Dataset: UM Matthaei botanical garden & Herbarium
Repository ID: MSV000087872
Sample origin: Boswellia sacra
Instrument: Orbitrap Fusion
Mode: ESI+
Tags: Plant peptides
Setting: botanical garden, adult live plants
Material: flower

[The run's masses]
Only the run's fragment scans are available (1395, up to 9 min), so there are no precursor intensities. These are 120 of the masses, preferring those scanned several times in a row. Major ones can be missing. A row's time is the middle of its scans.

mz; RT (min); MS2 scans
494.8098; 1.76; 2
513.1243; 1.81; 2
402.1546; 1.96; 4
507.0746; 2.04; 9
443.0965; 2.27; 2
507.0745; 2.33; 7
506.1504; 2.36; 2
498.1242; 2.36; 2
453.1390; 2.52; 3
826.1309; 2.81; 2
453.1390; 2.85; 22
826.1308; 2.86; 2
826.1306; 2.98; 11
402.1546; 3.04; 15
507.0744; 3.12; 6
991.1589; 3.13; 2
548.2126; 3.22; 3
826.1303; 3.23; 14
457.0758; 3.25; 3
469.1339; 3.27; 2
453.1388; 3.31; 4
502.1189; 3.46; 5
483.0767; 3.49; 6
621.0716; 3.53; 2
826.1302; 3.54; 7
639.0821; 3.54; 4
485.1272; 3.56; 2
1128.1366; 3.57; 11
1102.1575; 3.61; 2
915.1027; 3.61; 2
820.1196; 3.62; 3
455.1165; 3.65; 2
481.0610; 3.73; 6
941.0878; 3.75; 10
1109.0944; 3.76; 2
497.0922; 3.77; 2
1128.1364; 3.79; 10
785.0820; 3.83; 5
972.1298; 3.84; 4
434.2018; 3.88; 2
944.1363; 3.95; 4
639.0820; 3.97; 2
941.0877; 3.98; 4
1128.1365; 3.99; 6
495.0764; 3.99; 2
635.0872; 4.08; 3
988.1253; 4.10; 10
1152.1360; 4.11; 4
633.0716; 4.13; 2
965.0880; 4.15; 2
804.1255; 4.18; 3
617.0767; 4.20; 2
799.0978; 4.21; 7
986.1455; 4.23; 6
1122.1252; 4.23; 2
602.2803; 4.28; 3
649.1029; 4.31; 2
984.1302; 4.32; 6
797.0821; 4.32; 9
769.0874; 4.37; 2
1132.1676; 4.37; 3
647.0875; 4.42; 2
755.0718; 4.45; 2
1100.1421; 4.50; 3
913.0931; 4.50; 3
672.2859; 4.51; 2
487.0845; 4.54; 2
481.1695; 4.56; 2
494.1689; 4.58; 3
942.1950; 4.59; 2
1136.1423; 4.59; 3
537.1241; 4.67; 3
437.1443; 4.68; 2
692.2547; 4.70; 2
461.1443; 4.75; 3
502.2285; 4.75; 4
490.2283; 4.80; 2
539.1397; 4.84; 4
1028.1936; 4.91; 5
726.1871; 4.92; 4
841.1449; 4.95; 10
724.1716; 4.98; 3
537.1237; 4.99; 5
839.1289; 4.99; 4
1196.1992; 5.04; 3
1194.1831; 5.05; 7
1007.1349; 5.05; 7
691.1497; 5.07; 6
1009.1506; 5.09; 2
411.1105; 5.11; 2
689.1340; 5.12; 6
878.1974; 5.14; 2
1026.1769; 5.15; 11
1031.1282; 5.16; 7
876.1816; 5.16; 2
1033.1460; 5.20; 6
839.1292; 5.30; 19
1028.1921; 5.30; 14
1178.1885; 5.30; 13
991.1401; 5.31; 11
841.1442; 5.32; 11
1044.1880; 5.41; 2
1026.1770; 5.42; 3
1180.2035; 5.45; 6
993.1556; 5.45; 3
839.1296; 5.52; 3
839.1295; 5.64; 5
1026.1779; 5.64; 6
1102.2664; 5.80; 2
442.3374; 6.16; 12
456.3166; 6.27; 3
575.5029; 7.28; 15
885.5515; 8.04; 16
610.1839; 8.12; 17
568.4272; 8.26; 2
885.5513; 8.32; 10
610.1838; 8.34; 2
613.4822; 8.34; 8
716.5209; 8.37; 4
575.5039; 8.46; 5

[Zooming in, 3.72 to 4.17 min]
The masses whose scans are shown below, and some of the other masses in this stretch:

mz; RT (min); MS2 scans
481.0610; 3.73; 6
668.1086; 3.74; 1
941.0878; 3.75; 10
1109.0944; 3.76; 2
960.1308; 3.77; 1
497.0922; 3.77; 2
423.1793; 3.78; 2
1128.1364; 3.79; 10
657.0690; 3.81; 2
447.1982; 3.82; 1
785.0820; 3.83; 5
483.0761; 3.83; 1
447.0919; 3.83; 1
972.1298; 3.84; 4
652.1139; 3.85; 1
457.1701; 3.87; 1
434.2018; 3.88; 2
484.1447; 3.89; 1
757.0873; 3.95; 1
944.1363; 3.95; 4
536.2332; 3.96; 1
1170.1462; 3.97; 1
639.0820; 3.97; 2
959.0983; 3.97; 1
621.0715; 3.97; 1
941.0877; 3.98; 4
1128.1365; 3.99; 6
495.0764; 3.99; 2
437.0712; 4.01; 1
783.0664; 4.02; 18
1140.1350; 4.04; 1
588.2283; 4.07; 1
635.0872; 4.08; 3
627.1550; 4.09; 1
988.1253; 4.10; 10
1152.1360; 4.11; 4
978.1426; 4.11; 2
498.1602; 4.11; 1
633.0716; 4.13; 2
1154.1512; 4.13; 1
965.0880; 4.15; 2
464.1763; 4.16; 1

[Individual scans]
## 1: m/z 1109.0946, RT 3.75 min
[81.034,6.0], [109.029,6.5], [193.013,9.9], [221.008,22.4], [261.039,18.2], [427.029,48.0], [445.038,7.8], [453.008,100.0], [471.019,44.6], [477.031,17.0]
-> By mass alone: 109.029 C6H5O2+, 81.034 C5H5O+.

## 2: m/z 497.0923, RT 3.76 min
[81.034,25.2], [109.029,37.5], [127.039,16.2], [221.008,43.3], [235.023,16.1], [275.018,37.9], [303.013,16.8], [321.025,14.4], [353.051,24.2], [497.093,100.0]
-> Ion formula C21H21O14+; adduct and structure open. Confidence 0.99.

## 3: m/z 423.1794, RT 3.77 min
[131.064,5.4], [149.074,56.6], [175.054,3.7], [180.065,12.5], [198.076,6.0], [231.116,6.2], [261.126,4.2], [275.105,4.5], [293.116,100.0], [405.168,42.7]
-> C17H31N2O8S+; most likely C17H30N2O8S as [M+H]+. No structure assigned. Confidence 0.99.
Possible structures for C17H30N2O8S [M+H]+ (probability):
- CC(C)(CO)C(O)C(=O)NCCC(=O)NCCSC(=O)CC(O)CCC(=O)O, p=0.11
- CC(O)(CC(=O)O)CC(=O)SCCNC(=O)CCNC(=O)C(O)C(C)(C)CO (in silico), p=0.05
- none of these, p=0.84

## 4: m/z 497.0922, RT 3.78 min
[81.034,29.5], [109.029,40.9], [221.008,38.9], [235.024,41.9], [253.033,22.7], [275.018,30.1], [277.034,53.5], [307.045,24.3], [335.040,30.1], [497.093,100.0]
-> C21H21O14+; most likely C21H20O14 as [M+H]+. No structure assigned. Confidence 0.81.

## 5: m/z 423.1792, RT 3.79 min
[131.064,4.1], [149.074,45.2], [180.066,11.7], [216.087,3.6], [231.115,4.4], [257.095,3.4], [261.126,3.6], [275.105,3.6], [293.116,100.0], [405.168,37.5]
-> C17H31N2O8S+; most likely C17H30N2O8S as [M+H]+. No structure assigned. Confidence 0.99.
Possible structures for C17H30N2O8S [M+H]+ (probability):
- CC(C)(CO)C(O)C(=O)NCCC(=O)NCCSC(=O)CC(O)CCC(=O)O, p=0.11
- CC(O)(CC(=O)O)CC(=O)SCCNC(=O)CCNC(=O)C(O)C(C)(C)CO (in silico), p=0.05
- none of these, p=0.84

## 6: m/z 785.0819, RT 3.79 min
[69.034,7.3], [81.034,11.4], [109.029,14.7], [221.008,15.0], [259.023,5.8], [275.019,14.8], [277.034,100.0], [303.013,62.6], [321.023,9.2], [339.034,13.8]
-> Ion formula C34H25O22+; adduct and structure open. Confidence 1.00. Likely class: Tannins.

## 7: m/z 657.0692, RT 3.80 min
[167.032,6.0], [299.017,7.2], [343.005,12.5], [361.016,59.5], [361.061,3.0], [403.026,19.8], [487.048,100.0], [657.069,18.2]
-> Likely Corilagin, O=C(OC1OC2COC(=O)c3cc(O)c(O)c(O)c3-c3c(cc(O)c(O)c3O)C(=O)OC(C2O)C1O)c1cc(O)c(O)c(O)c1 or a close isomer (C27H22O18, [M+Na]+). Confidence 0.79.
Possible structures for C27H22O18 [M+Na]+ (probability):
- Corilagin, O=C(OC1OC2COC(=O)c3cc(O)c(O)c(O)c3-c3c(cc(O)c(O)c3O)C(=O)OC(C2O)C1O)c1cc(O)c(O)c(O)c1, p=0.38
- Strictinin, O=C(OC1OC2COC(=O)c3cc(O)c(O)c(O)c3-c3c(cc(O)c(O)c3O)C(=O)OC2C(O)C1O)c1cc(O)c(O)c(O)c1, p=0.10
- O=C(OC(C(=O)CO)C1OC(=O)c2cc(O)c(O)c(O)c2-c2c(cc(O)c(O)c2O)C(=O)OCC1O)c1cc(O)c(O)c(O)c1, p=0.04
- Hippomannin A, O=CC(OC(=O)c1cc(O)c(O)c(O)c1)C(O)C1OC(=O)c2cc(O)c(O)c(O)c2-c2c(cc(O)c(O)c2O)C(=O)OCC1O, p=0.03
- none of these, p=0.45

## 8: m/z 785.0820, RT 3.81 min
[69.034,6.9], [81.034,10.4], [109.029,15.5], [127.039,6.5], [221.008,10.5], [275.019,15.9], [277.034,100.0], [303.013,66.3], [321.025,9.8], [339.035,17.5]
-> Ion formula C34H25O22+; adduct and structure open. Confidence 1.00. Likely class: Tannins.

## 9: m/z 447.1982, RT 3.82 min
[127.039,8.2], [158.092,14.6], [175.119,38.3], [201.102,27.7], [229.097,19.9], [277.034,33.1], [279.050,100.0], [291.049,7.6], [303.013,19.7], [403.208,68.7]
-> Mass differences fit CO2 to 403.208. By mass alone: 158.092 C6H12N3O2+.

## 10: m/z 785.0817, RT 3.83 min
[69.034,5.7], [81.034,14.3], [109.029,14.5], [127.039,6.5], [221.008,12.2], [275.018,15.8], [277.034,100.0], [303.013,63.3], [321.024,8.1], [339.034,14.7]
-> Ion formula C34H25O22+; adduct and structure open. Confidence 1.00.

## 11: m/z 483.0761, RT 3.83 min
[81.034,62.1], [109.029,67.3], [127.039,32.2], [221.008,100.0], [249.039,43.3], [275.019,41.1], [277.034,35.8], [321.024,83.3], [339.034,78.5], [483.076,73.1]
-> Ion formula C20H19O14+; adduct and structure open. Confidence 0.99.

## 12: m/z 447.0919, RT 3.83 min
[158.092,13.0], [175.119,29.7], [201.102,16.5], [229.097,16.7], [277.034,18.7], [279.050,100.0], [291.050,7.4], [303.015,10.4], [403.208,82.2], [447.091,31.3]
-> Tentative composition C21H19O11+.

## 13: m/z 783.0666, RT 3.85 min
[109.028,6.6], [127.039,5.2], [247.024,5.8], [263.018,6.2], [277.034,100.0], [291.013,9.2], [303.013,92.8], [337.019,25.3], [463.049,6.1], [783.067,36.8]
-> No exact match. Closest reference: Pedunculagin, O=CC1OC(=O)c2cc(O)c(O)c(O)c2-c2c(cc(O)c(O)c2O)C(=O)OC1C1OC(=O)c2cc(O)c(O)c(O)c2-c2c(cc(O)c(O)c2O)C(=O)OCC1O ([M+H]+ 785.0832), shifted by -2.0157 (-H2). So [M+H]+ of C34H22O22. The formula is firmer than the structure.

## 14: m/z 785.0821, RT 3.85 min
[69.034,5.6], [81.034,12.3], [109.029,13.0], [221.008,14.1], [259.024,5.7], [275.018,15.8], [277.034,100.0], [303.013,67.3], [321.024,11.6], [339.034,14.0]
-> Ion formula C34H25O22+; adduct and structure open. Confidence 1.00.

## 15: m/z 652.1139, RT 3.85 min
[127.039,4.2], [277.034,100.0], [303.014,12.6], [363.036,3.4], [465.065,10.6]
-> Appears at about the same time as scan 7, and the two masses fit one molecule, C27H22O18, as [M+Na]+ there and [M+NH4]+ here. Neutral formula C27H22O18 ([M+NH4]+); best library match Corilagin, SMILES O=C(OC1OC2COC(=O)c3cc(O)c(O)c(O)c3-c3c(cc(O)c(O)c3O)C(=O)OC(C2O)C1O)c1cc(O)c(O)c(O)c1. Regioisomers cannot be ruled out by MS2.

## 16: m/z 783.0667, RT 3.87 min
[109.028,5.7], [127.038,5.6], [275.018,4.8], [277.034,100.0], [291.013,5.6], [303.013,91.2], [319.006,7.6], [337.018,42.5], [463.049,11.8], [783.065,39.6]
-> Ion formula C34H23O22+; adduct and structure open. Confidence 0.99. Likely class: Tannins.

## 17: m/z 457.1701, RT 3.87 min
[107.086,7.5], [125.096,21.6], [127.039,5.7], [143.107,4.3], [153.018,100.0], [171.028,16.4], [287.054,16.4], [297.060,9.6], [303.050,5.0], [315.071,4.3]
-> Ion formula C21H29O11+; adduct and structure open. Confidence 0.96.

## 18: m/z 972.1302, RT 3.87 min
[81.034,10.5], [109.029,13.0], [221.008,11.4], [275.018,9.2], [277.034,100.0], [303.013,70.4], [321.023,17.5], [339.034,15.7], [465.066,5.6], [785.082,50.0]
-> Tentatively O=C(O)CC1C(=O)Oc2c(O)c(O)cc3c2C1C(O)C(=O)OC1C2COC(=O)c4cc(O)c(O)c(O)c4-c4c(cc(O)c(O)c4O)C(=O)OC1C(OC3=O)C(OC(=O)c1cc(O)c(O)c(O)c1)O2 or a related isomer (C41H30O27, [M+NH4]+). Confidence 0.53.

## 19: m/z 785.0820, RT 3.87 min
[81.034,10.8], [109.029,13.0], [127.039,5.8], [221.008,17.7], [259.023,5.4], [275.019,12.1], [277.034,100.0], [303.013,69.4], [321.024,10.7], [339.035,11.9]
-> Ion formula C34H25O22+; adduct and structure open. Confidence 1.00.

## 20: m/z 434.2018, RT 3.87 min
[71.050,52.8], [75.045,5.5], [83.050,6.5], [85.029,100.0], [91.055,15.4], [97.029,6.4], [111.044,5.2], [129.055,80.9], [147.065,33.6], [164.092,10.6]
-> C19H32NO10+; most likely C19H28O10 as [M+NH4]+. No structure assigned. Confidence 1.00.
Possible structures for C19H28O10 [M+NH4]+ (probability):
- hydrangeifolin I, CC1OC(OCC2OC(OCc3ccccc3)C(O)C(O)C2O)C(O)C(O)C1O, p=0.15
- CC1OC(OC2C(OCc3ccccc3)OC(CO)C(O)C2O)C(O)C(O)C1O, p=0.12
- none of these, p=0.73

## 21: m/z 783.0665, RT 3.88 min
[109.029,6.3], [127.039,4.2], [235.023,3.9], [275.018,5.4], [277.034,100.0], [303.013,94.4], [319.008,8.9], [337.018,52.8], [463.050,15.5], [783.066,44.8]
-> Ion formula C34H23O22+; adduct and structure open. Confidence 0.99.

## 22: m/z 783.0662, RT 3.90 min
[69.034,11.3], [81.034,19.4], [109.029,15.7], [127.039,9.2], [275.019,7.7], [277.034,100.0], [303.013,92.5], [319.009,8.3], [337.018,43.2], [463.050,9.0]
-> Ion formula C34H23O22+; adduct and structure open. Confidence 0.99.

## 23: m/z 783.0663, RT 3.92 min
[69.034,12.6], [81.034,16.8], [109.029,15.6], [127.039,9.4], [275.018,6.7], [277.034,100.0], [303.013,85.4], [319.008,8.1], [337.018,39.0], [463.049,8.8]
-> Ion formula C34H23O22+; adduct and structure open. Confidence 0.99.

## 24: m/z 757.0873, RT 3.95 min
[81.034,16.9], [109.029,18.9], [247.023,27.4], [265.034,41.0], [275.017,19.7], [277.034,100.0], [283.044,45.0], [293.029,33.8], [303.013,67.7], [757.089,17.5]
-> Tentative composition C33H25O21+. Confidence 0.88.

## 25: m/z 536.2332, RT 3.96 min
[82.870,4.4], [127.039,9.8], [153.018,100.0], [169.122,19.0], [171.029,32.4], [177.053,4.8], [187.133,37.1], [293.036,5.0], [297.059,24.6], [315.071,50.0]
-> Tentative composition C23H38NO13+. Confidence 0.82.

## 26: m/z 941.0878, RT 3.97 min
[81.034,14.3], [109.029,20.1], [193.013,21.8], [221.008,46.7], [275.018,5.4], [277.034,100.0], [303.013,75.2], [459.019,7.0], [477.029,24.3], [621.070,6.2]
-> Tentative composition C40H29O27+. Confidence 0.78. Likely class: Tannins.

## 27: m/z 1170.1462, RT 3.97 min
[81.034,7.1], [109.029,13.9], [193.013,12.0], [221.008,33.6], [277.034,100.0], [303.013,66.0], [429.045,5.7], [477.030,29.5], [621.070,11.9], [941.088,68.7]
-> By mass alone: 109.029 C6H5O2+, 81.034 C5H5O+.

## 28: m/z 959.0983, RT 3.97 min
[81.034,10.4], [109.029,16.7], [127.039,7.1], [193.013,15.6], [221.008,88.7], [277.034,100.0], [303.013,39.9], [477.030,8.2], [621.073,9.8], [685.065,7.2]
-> Ion formula C40H31O28+; adduct and structure open. Confidence 0.96. Likely class: Tannins.

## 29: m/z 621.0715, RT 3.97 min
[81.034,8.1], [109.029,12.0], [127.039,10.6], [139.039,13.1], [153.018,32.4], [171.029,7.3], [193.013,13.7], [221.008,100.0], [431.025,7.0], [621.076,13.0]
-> Tentative composition C26H21O18+. Confidence 0.51.

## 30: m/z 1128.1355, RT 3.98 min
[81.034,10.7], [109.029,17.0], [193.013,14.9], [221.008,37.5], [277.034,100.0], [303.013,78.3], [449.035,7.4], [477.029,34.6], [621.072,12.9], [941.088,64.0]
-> By mass alone: 109.029 C6H5O2+, 81.034 C5H5O+.

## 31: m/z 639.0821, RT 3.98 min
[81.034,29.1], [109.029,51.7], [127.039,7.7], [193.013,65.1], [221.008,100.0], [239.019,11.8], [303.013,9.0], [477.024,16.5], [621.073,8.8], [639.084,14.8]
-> By mass alone: 109.029 C6H5O2+, 81.034 C5H5O+.

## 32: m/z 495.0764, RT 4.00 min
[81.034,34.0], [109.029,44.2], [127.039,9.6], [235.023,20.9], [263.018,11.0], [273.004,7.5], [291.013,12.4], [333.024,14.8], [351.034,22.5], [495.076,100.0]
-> Ion formula C21H19O14+; adduct and structure open. Confidence 0.98.

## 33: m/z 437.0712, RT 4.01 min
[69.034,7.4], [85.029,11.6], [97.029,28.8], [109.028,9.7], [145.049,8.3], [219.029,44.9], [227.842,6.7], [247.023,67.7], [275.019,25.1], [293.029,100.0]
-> Tentative composition C19H17O12+. Confidence 0.76.

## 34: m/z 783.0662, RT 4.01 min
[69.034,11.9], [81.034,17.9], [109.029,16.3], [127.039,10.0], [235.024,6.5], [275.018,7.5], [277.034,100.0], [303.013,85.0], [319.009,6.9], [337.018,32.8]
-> Ion formula C34H23O22+; adduct and structure open. Confidence 0.99.

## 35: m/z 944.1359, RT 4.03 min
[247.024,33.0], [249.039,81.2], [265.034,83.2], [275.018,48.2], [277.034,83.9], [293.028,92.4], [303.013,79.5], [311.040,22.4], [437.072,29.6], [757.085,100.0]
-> C40H34NO26+; most likely C40H30O26 as [M+NH4]+. No structure assigned. Confidence 0.95.
Possible structures for C40H30O26 [M+NH4]+ (probability):
- O=C(OC1OC2COC(=O)c3cc(O)c(O)c(O)c3-c3c(cc(O)c(O)c3O)C(=O)OC3C2OC(=O)C2(O)CC(O)C4(O)Oc5c(O)c(O)cc(c5C24)C(=O)OC13)c1cc(O)c(O)c(O)c1, p=0.10
- none of these, p=0.90

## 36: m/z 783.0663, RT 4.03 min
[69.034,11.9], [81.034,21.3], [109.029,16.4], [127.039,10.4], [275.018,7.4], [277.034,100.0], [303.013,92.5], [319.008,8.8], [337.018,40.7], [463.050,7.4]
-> Ion formula C34H23O22+; adduct and structure open. Confidence 0.99. Likely class: Tannins.

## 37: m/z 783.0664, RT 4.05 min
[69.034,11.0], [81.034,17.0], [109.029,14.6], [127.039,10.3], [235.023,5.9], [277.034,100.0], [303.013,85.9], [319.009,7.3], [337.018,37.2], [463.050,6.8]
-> Ion formula C34H23O22+; adduct and structure open. Confidence 0.99. Likely class: Tannins.

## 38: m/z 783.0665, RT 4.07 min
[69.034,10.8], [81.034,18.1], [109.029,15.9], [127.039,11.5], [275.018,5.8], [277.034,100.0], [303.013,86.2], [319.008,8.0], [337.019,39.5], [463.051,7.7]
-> Ion formula C34H23O22+; adduct and structure open. Confidence 0.99. Likely class: Tannins.

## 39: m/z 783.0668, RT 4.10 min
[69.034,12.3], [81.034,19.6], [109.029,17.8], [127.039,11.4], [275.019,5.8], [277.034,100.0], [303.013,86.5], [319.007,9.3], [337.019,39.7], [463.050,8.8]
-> Ion formula C34H23O22+; adduct and structure open. Confidence 0.99.

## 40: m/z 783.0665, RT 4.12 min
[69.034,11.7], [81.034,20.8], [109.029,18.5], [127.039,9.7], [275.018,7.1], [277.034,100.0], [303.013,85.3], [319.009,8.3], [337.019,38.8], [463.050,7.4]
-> Ion formula C34H23O22+; adduct and structure open. Confidence 0.99. Likely class: Tannins.

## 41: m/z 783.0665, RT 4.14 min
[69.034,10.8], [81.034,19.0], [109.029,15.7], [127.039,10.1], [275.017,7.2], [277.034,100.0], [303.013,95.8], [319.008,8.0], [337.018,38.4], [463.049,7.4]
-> Ion formula C34H23O22+; adduct and structure open. Confidence 0.99.

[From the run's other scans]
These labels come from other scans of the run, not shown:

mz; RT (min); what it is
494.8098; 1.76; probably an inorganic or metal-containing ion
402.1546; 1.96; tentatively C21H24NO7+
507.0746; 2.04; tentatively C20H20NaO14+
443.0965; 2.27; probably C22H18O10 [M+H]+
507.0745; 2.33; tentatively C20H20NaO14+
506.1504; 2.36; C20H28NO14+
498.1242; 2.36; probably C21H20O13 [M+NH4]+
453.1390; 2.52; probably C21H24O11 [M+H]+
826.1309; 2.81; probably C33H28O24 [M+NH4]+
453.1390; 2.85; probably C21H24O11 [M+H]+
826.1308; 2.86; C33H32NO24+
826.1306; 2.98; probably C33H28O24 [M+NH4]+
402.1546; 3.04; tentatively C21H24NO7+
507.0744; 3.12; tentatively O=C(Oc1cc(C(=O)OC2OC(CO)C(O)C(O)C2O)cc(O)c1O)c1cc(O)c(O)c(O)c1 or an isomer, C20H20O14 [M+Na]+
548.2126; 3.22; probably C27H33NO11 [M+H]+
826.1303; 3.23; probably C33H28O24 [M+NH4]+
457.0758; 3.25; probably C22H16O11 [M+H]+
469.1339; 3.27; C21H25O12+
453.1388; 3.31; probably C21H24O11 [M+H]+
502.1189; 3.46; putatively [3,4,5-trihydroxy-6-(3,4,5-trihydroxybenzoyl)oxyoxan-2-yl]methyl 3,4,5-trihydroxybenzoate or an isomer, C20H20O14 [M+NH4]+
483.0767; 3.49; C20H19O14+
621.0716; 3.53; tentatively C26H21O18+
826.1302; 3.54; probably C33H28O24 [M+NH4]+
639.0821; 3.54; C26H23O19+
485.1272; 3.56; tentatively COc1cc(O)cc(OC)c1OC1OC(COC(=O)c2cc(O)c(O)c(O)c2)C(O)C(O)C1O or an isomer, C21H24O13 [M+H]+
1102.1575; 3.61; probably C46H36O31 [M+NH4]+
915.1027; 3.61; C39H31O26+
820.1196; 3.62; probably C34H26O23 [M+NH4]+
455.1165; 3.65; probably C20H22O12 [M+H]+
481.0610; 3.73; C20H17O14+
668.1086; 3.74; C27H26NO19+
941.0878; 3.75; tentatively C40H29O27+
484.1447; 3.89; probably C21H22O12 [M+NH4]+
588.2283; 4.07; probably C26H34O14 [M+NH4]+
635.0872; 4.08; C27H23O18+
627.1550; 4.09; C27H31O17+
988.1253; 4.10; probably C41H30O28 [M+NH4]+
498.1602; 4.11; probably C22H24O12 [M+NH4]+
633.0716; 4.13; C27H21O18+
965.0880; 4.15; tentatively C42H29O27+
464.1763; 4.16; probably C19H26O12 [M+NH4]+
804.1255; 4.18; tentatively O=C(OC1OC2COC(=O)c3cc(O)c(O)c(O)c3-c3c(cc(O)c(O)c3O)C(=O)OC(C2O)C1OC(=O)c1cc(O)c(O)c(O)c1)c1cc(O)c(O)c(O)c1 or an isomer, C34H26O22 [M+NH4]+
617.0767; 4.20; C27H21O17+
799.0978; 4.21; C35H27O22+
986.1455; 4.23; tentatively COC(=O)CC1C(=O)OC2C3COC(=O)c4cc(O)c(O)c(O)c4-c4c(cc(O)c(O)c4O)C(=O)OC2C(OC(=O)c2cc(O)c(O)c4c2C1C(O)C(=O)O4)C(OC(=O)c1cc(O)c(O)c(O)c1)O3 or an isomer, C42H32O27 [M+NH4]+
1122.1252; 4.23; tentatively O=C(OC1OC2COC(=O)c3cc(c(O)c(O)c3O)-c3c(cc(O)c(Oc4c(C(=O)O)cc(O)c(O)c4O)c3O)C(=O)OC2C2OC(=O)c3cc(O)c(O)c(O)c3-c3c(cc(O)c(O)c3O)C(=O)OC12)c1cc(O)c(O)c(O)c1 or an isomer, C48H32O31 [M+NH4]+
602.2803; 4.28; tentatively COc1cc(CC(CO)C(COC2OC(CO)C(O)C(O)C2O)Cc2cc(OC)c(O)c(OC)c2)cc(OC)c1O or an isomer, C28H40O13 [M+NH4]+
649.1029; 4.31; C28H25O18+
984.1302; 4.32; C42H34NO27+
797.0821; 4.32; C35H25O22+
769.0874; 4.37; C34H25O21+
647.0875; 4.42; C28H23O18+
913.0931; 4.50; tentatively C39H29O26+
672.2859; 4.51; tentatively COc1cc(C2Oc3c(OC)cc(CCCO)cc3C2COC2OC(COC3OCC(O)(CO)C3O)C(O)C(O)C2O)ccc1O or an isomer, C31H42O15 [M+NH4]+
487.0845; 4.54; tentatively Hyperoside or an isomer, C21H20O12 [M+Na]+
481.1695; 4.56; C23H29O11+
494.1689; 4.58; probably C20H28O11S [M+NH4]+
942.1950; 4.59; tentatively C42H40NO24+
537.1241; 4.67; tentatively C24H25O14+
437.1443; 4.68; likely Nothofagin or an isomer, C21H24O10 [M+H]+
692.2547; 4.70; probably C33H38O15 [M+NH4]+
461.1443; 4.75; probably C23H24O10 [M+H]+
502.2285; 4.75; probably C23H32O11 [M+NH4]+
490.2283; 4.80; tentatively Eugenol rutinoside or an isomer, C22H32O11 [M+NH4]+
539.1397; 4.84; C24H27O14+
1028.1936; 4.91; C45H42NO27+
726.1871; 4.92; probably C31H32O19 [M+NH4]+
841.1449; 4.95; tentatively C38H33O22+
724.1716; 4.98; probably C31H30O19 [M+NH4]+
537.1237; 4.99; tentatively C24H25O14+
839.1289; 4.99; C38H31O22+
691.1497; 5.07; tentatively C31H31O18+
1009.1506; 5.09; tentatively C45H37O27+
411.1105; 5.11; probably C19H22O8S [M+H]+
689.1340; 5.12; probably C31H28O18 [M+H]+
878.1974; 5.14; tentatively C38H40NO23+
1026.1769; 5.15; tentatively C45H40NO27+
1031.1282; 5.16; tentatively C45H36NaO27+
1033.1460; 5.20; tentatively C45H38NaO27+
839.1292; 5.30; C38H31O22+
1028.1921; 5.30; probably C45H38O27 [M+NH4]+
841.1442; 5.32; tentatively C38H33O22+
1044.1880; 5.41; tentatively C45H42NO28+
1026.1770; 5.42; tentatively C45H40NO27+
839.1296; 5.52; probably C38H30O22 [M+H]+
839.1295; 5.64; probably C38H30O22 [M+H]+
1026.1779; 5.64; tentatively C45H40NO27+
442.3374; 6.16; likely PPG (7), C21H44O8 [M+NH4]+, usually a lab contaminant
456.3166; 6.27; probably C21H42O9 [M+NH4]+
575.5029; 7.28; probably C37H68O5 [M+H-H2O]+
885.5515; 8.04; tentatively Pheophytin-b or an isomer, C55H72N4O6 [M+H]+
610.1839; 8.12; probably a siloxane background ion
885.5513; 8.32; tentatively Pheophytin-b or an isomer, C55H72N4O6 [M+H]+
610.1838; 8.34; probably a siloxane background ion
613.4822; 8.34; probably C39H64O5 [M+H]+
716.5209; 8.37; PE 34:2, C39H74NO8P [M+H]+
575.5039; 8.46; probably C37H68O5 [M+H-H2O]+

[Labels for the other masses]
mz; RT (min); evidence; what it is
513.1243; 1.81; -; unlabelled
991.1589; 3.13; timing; probably [2M+Na]+ of the molecule that gives 507.0744 (C20H20O14)
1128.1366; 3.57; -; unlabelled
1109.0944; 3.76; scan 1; unlabelled
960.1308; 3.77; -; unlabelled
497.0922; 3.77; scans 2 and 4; probably C21H20O14 [M+H]+
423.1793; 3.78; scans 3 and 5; probably C17H30N2O8S [M+H]+
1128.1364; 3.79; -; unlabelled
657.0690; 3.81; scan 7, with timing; probably [M+Na]+ of the molecule that gives 652.1139 (putatively Corilagin or an isomer)
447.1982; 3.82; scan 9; unlabelled
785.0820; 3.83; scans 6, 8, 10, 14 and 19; C34H25O22+
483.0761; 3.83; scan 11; C20H19O14+
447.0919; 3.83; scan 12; tentatively C21H19O11+
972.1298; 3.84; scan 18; tentatively O=C(O)CC1C(=O)Oc2c(O)c(O)cc3c2C1C(O)C(=O)OC1C2COC(=O)c4cc(O)c(O)c(O)c4-c4c(cc(O)c(O)c4O)C(=O)OC1C(OC3=O)C(OC(=O)c1cc(O)c(O)c(O)c1)O2 or an isomer, C41H30O27 [M+NH4]+
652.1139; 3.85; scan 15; putatively Corilagin or an isomer, C27H22O18 [M+NH4]+
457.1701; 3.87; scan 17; C21H29O11+
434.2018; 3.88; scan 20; probably C19H28O10 [M+NH4]+
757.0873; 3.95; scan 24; tentatively C33H25O21+
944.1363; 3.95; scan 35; probably C40H30O26 [M+NH4]+
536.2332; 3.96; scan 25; tentatively C23H38NO13+
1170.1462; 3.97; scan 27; unlabelled
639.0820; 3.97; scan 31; unlabelled
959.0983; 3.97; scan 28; C40H31O28+
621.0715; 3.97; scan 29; tentatively C26H21O18+
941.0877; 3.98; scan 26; tentatively C40H29O27+
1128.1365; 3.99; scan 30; unlabelled
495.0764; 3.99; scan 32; C21H19O14+
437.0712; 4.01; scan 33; tentatively C19H17O12+
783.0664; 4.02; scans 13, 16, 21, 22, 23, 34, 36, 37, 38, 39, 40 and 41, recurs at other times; probably C34H22O22 [M+H]+ (perhaps background, or a peak's tail)
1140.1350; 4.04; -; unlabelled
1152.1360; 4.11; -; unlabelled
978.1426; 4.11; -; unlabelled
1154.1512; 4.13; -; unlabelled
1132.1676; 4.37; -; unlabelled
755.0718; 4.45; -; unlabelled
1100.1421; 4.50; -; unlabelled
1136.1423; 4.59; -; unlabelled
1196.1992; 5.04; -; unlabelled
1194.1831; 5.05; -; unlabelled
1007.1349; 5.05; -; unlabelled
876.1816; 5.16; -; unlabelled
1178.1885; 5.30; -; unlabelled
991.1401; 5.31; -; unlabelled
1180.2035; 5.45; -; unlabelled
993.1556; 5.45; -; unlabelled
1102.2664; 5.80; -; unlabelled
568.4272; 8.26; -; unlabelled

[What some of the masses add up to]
- At 3.12 min, 2 masses probably come from one molecule, tentatively O=C(Oc1cc(C(=O)OC2OC(CO)C(O)C(O)C2O)cc(O)c1O)c1cc(O)c(O)c(O)c1 or an isomer (C20H20O14): 507.0744 [M+Na]+ and 991.1589 [2M+Na]+.
- At 3.85 min, 2 masses probably come from one molecule, putatively Corilagin or an isomer (C27H22O18): 652.1139 [M+NH4]+ and 657.0690 [M+Na]+.